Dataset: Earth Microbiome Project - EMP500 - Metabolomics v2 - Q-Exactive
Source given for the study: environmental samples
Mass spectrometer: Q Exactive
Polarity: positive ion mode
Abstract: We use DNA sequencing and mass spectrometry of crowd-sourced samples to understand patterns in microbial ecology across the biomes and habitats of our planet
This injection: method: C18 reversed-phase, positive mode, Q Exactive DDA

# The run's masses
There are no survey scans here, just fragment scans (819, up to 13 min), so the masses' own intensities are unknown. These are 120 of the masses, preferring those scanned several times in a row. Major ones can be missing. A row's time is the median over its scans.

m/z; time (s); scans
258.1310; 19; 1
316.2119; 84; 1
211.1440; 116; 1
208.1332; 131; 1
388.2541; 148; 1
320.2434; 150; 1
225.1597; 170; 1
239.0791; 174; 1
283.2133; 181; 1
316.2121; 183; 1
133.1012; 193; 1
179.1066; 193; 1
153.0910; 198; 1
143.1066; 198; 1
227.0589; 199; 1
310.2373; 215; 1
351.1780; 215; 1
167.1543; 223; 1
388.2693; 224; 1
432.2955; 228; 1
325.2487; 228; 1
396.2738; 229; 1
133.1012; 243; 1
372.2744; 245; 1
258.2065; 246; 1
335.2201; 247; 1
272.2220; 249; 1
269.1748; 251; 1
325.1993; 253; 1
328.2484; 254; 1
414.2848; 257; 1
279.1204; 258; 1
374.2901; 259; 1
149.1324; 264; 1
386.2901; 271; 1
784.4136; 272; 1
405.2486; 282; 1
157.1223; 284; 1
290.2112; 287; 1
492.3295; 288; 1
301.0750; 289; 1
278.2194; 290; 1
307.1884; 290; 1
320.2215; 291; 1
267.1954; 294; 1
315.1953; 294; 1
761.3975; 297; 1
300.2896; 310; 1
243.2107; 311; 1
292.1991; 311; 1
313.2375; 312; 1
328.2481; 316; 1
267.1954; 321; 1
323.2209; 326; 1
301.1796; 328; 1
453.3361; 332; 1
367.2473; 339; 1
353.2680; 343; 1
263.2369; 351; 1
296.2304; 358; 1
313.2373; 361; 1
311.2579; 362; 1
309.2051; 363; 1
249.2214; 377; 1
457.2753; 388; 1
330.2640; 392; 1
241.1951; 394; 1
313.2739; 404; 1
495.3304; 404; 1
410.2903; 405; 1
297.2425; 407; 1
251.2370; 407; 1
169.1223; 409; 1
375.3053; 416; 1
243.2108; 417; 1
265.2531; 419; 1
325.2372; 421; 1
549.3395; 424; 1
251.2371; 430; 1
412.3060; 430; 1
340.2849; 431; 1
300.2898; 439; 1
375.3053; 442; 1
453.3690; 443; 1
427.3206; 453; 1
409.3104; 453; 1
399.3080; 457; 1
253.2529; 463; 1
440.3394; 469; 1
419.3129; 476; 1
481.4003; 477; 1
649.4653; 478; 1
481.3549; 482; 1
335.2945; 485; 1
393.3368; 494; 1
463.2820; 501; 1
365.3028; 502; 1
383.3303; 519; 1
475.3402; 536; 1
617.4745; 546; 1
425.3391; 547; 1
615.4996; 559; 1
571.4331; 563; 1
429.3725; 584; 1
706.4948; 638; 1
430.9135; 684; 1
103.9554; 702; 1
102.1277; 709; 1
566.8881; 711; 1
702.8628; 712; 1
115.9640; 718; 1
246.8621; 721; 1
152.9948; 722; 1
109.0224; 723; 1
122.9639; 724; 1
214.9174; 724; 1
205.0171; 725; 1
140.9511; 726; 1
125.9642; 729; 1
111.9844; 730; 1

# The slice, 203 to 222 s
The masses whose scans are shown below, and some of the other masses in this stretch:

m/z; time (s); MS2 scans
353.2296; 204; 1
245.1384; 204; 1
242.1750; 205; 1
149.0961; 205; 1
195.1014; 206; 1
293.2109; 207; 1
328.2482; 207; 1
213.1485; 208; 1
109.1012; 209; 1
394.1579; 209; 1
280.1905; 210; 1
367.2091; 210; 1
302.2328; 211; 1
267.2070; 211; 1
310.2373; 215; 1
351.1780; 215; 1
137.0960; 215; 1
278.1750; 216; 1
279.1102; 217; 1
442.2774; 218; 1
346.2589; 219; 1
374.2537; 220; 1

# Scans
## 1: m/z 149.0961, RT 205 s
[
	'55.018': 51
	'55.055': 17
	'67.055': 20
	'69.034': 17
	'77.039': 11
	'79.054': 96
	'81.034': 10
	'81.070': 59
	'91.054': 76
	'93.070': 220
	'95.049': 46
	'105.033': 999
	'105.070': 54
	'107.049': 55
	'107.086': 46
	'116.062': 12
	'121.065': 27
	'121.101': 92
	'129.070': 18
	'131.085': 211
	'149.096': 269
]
Composition C10H13O+; not identified further.
Annotated peaks:
- 149.096 = precursor
- 131.085 = C10H11+
- 107.086 = C8H11+
- 107.049 = C7H7O+
- 105.070 = C8H9+
- 105.033 = C7H5O+
- 95.049 = C6H7O+
- 93.070 = C7H9+
- 91.054 = C7H7+
- 81.070 = C6H9+
- 79.054 = C6H7+
- 55.018 = C3H3O+

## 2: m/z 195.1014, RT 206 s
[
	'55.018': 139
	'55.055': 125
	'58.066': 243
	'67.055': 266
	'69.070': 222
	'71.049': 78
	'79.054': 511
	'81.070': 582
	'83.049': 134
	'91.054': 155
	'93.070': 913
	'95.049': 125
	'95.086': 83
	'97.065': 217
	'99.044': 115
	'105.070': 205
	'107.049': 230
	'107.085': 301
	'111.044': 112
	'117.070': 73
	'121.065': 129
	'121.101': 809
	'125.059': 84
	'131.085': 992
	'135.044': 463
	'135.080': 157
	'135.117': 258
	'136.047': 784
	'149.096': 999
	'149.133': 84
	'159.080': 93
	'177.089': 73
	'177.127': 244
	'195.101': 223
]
Composition C11H15O3+; not identified further.
Annotated peaks:
- 195.101 = precursor
- 159.080 = C11H11O+
- 149.096 = C10H13O+
- 135.080 = C9H11O+
- 135.044 = C8H7O2+
- 131.085 = C10H11+
- 125.059 = C7H9O2+
- 121.065 = C8H9O+
- 117.070 = C9H9+
- 111.044 = C6H7O2+
- 107.085 = C8H11+
- 107.049 = C7H7O+
- 105.070 = C8H9+
- 99.044 = C5H7O2+
- 97.065 = C6H9O+
- 95.086 = C7H11+
- 95.049 = C6H7O+
- 93.070 = C7H9+
- 91.054 = C7H7+
- 83.049 = C5H7O+
- 81.070 = C6H9+
- 79.054 = C6H7+
- 71.049 = C4H7O+
- 69.070 = C5H9+
- 67.055 = C5H7+
- 55.055 = C4H7+
- 55.018 = C3H3O+

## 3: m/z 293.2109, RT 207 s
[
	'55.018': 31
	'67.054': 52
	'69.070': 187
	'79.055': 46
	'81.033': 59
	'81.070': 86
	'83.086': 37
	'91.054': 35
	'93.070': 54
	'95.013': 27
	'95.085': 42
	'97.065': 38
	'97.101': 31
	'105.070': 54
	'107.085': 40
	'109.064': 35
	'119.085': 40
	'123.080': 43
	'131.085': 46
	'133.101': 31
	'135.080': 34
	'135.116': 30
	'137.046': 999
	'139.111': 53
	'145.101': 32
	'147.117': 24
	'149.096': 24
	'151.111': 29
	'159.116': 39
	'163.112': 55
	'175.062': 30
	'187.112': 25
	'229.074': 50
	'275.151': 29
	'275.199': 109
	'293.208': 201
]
Composition C18H29O3+; not identified further. Some main peaks are unassigned, so the spectrum may be mixed.

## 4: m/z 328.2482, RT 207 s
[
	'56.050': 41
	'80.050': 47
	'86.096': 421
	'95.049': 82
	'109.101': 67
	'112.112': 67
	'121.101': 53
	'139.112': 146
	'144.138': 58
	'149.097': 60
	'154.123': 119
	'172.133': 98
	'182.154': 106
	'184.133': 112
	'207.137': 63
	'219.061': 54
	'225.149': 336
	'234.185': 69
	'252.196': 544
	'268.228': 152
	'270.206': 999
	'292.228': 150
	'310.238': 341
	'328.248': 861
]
C18H34NO4+; most likely C18H33NO4 as [M+H]+. No structure assigned.
Annotated peaks:
- 328.248 = precursor
- 310.238 = C18H32NO3+
- 292.228 = C18H30NO2+
- 270.206 = C15H28NO3+
- 268.228 = C16H30NO2+
- 252.196 = C15H26NO2+
- 234.185 = C15H24NO+
- 225.149 = C13H21O3+
- 184.133 = C10H18NO2+
- 182.154 = C11H20NO+
- 172.133 = C9H18NO2+
- 154.123 = C9H16NO+
- 149.097 = C10H13O+
- 144.138 = C8H18NO+
- 139.112 = C9H15O+
- 112.112 = C7H14N+
- 109.101 = C8H13+
- 95.049 = C6H7O+
- 86.096 = C5H12N+
- 80.050 = C5H6N+
- 56.050 = C3H6N+

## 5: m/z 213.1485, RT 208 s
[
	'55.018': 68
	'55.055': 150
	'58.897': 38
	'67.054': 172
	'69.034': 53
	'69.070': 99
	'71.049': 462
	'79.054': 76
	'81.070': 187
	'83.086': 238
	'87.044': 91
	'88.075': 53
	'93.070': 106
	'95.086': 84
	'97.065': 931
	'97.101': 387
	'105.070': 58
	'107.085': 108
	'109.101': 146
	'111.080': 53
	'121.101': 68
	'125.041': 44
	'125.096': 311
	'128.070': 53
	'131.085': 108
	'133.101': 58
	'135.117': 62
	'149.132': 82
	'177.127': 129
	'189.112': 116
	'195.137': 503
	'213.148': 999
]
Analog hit: 12-Hydroxy lauric acid | O=C(O)CCCCCCCCCCCO | [M+H-H2O]+ | delta +13.9793 | +O -H2. Ion formula C12H21O3+. The link is tentative.
Annotated peaks:
- 213.148 = precursor
- 195.137 = C12H19O2+
- 177.127 = C12H17O+
- 125.096 = C8H13O+
- 111.080 = C7H11O+
- 109.101 = C8H13+
- 107.085 = C8H11+
- 105.070 = C8H9+
- 97.101 = C7H13+
- 97.065 = C6H9O+
- 95.086 = C7H11+
- 93.070 = C7H9+
- 87.044 = C4H7O2+
- 83.086 = C6H11+
- 81.070 = C6H9+
- 79.054 = C6H7+
- 71.049 = C4H7O+
- 69.070 = C5H9+
- 69.034 = C4H5O+
- 67.054 = C5H7+
- 55.055 = C4H7+
- 55.018 = C3H3O+

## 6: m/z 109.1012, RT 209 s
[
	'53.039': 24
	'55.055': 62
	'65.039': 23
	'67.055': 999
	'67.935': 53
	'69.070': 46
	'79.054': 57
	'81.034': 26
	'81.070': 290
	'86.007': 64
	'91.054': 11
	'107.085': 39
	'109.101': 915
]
Composition C8H13+; not identified further.
Annotated peaks:
- 109.101 = precursor
- 81.070 = C6H9+
- 79.054 = C6H7+
- 69.070 = C5H9+
- 67.055 = C5H7+
- 55.055 = C4H7+

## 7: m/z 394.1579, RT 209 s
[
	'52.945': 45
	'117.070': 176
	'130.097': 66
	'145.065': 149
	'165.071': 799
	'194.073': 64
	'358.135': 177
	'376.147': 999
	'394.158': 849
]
C21H26ClFNO3+; most likely C21H25ClFNO3 as [M+H]+. No structure assigned. Class: Piperidines.
Annotated peaks:
- 394.158 = precursor
- 376.147 = C21H24ClFNO2+
- 194.073 = C11H13ClN+
- 165.071 = C10H10FO+
- 117.070 = C9H9+
Chance of each structure for C21H25ClFNO3 [M+H]+:
- 16% Oc1cc(C(O)CCCN2CCC(O)(c3ccc(Cl)cc3)CC2)ccc1F (in silico)
- 3% OC(CC(O)c1ccc(F)cc1)CN1CCC(O)(c2ccc(Cl)cc2)CC1 (in silico)
- 81% not listed

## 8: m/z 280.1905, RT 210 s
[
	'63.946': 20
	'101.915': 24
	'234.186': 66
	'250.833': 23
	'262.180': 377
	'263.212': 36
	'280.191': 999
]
C16H26NO3+; most likely C16H25NO3 as [M+H]+. No structure assigned.
Annotated peaks:
- 280.191 = precursor
- 262.180 = C16H24NO2+
- 234.186 = C15H24NO+
Chance of each structure for C16H25NO3 [M+H]+:
- 10% CC(C)C1C2C(=O)OC1C1(O)N(C)CC3CCC2C31C
- 90% not listed

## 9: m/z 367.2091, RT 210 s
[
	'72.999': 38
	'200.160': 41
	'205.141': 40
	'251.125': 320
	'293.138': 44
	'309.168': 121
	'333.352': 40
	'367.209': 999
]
Composition C18H32NaO6+; not identified further. A better scan would help confirm this.
Annotated peaks:
- 367.209 = precursor
- 309.168 = C15H26NaO5+
- 251.125 = C12H20NaO4+

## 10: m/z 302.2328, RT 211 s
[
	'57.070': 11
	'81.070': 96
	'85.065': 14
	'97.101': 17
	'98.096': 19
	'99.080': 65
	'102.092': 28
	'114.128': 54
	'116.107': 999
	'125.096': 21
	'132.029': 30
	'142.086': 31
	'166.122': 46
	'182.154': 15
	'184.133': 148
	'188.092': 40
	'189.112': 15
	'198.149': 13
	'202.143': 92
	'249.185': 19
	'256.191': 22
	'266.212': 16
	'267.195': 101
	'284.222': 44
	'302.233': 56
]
Composition C16H32NO4+; not identified further.
Annotated peaks:
- 302.233 = precursor
- 284.222 = C16H30NO3+
- 267.195 = C16H27O3+
- 202.143 = C10H20NO3+
- 184.133 = C10H18NO2+
- 166.122 = C10H16NO+
- 116.107 = C6H14NO+
- 114.128 = C7H16N+
- 99.080 = C6H11O+
- 81.070 = C6H9+

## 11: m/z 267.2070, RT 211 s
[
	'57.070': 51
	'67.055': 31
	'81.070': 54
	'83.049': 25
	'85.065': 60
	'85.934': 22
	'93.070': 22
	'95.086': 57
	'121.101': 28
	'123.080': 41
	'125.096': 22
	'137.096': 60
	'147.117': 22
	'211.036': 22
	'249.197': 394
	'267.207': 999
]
Composition C15H27N2O2+; not identified further.

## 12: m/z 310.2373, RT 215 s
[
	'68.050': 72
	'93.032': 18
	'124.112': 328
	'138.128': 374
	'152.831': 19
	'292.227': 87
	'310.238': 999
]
Composition C18H32NO3+; not identified further.
Annotated peaks:
- 310.238 = precursor
- 292.227 = C18H30NO2+
- 138.128 = C9H16N+
- 124.112 = C8H14N+
- 68.050 = C4H6N+
Chance of each structure for C18H31NO3 [M+H]+:
- 8% CCCC1C(CC)C(=O)C(CC)(C(=O)OCC)C2CCCN12
- 5% COC1CCC(CC(=O)N2CCC3(O)CCCCC3C2)CC1
- 87% not listed

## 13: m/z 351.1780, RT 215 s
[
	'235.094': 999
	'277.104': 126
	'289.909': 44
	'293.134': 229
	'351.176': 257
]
Tentative composition C17H28NaO6+. A better scan would help confirm this.
Annotated peaks:
- 351.176 = precursor
- 277.104 = C13H18NaO5+
- 235.094 = C11H16NaO4+

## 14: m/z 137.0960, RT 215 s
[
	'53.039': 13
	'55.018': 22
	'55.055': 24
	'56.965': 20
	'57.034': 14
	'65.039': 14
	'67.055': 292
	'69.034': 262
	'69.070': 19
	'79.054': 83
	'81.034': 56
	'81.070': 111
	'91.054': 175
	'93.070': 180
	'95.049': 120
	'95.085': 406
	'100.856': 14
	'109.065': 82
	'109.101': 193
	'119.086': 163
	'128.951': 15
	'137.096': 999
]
Composition C9H13O+; not identified further.
Annotated peaks:
- 137.096 = precursor
- 119.086 = C9H11+
- 109.101 = C8H13+
- 109.065 = C7H9O+
- 95.085 = C7H11+
- 95.049 = C6H7O+
- 93.070 = C7H9+
- 91.054 = C7H7+
- 81.070 = C6H9+
- 81.034 = C5H5O+
- 79.054 = C6H7+
- 69.070 = C5H9+
- 69.034 = C4H5O+
- 67.055 = C5H7+
- 55.055 = C4H7+
- 55.018 = C3H3O+

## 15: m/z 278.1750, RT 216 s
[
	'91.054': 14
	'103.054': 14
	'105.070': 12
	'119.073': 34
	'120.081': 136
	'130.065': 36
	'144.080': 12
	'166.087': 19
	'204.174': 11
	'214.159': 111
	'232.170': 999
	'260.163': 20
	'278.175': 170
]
C16H24NO3+; most likely C16H23NO3 as [M+H]+. No structure assigned. Class: Carboxylic acids and derivatives.
Annotated peaks:
- 278.175 = precursor
- 232.170 = C15H22NO+
- 214.159 = C15H20N+
- 120.081 = C8H10N+
Chance of each structure for C16H23NO3 [M+H]+:
- 18% CCCCCC(=O)CNC(Cc1ccccc1)C(=O)O (in silico)
- 82% not listed

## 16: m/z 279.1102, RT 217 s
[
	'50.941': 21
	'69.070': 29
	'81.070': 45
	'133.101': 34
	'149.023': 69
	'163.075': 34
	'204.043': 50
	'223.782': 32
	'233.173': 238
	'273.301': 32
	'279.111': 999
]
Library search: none. Formula: undetermined. Small ions: 81.070 C6H9+, 69.070 C5H9+.

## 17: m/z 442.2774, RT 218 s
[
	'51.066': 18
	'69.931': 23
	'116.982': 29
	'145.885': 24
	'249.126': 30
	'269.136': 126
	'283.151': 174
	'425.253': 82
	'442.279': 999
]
Tentative composition C21H41NNaO7+.
Annotated peaks:
- 442.279 = precursor
- 283.151 = C13H24NaO5+
- 269.136 = C12H22NaO5+
- 116.982 = C3HO5+

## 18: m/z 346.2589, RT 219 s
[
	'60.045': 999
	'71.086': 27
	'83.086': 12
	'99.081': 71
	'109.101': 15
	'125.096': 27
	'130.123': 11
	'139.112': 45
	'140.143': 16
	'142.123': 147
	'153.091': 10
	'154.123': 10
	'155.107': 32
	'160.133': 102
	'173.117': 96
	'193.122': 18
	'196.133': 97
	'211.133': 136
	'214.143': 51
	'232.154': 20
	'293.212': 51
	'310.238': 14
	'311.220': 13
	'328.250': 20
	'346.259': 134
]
C18H36NO5+; most likely C18H35NO5 as [M+H]+. No structure assigned. A better scan would help confirm this.
Annotated peaks:
- 346.259 = precursor
- 293.212 = C18H29O3+
- 214.143 = C11H20NO3+
- 173.117 = C9H17O3+
- 160.133 = C8H18NO2+
- 142.123 = C8H16NO+
- 139.112 = C9H15O+
- 99.081 = C6H11O+
- 60.045 = C2H6NO+
Chance of each structure for C18H35NO5 [M+H]+:
- 7% Broussonetine D, O=C(CCCCO)CCCCCCCCC1NC(CO)C(O)C1O
- 6% Broussonetine C, O=C(CCCO)CCCCCCCCCC1NC(CO)C(O)C1O
- 87% not listed

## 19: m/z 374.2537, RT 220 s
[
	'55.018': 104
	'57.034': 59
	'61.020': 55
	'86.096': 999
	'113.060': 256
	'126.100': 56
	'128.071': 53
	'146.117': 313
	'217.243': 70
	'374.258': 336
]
C19H36NO6+; most likely C19H35NO6 as [M+H]+. No structure assigned. A better scan would help confirm this.
Annotated peaks:
- 374.258 = precursor
- 146.117 = C7H16NO2+
- 128.071 = C6H10NO2+
- 113.060 = C6H9O2+
- 86.096 = C5H12N+
- 57.034 = C3H5O+
- 55.018 = C3H3O+

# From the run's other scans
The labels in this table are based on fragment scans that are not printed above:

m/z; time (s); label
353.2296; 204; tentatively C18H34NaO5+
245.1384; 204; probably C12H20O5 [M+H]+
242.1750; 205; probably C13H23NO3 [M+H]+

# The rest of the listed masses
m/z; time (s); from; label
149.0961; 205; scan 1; C10H13O+
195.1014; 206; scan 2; C11H15O3+
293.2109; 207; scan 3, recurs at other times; probably C18H29O3+ (the spectrum may be mixed) (perhaps background, or a peak's tail)
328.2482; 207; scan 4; probably C18H33NO4 [M+H]+
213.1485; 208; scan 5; C12H21O3+
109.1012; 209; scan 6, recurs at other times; C8H13+ (perhaps background, or a peak's tail)
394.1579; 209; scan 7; probably C21H25ClFNO3 [M+H]+
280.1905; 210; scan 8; probably C16H25NO3 [M+H]+
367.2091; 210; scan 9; probably C18H32NaO6+
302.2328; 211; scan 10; C16H32NO4+
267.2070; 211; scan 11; probably C15H27N2O2+
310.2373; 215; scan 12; C18H32NO3+
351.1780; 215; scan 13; tentatively C17H28NaO6+
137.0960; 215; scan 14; C9H13O+
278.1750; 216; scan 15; probably C16H23NO3 [M+H]+
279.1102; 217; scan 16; unlabelled
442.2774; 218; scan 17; tentatively C21H41NNaO7+
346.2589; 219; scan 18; probably C18H35NO5 [M+H]+
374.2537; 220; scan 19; probably C19H35NO6 [M+H]+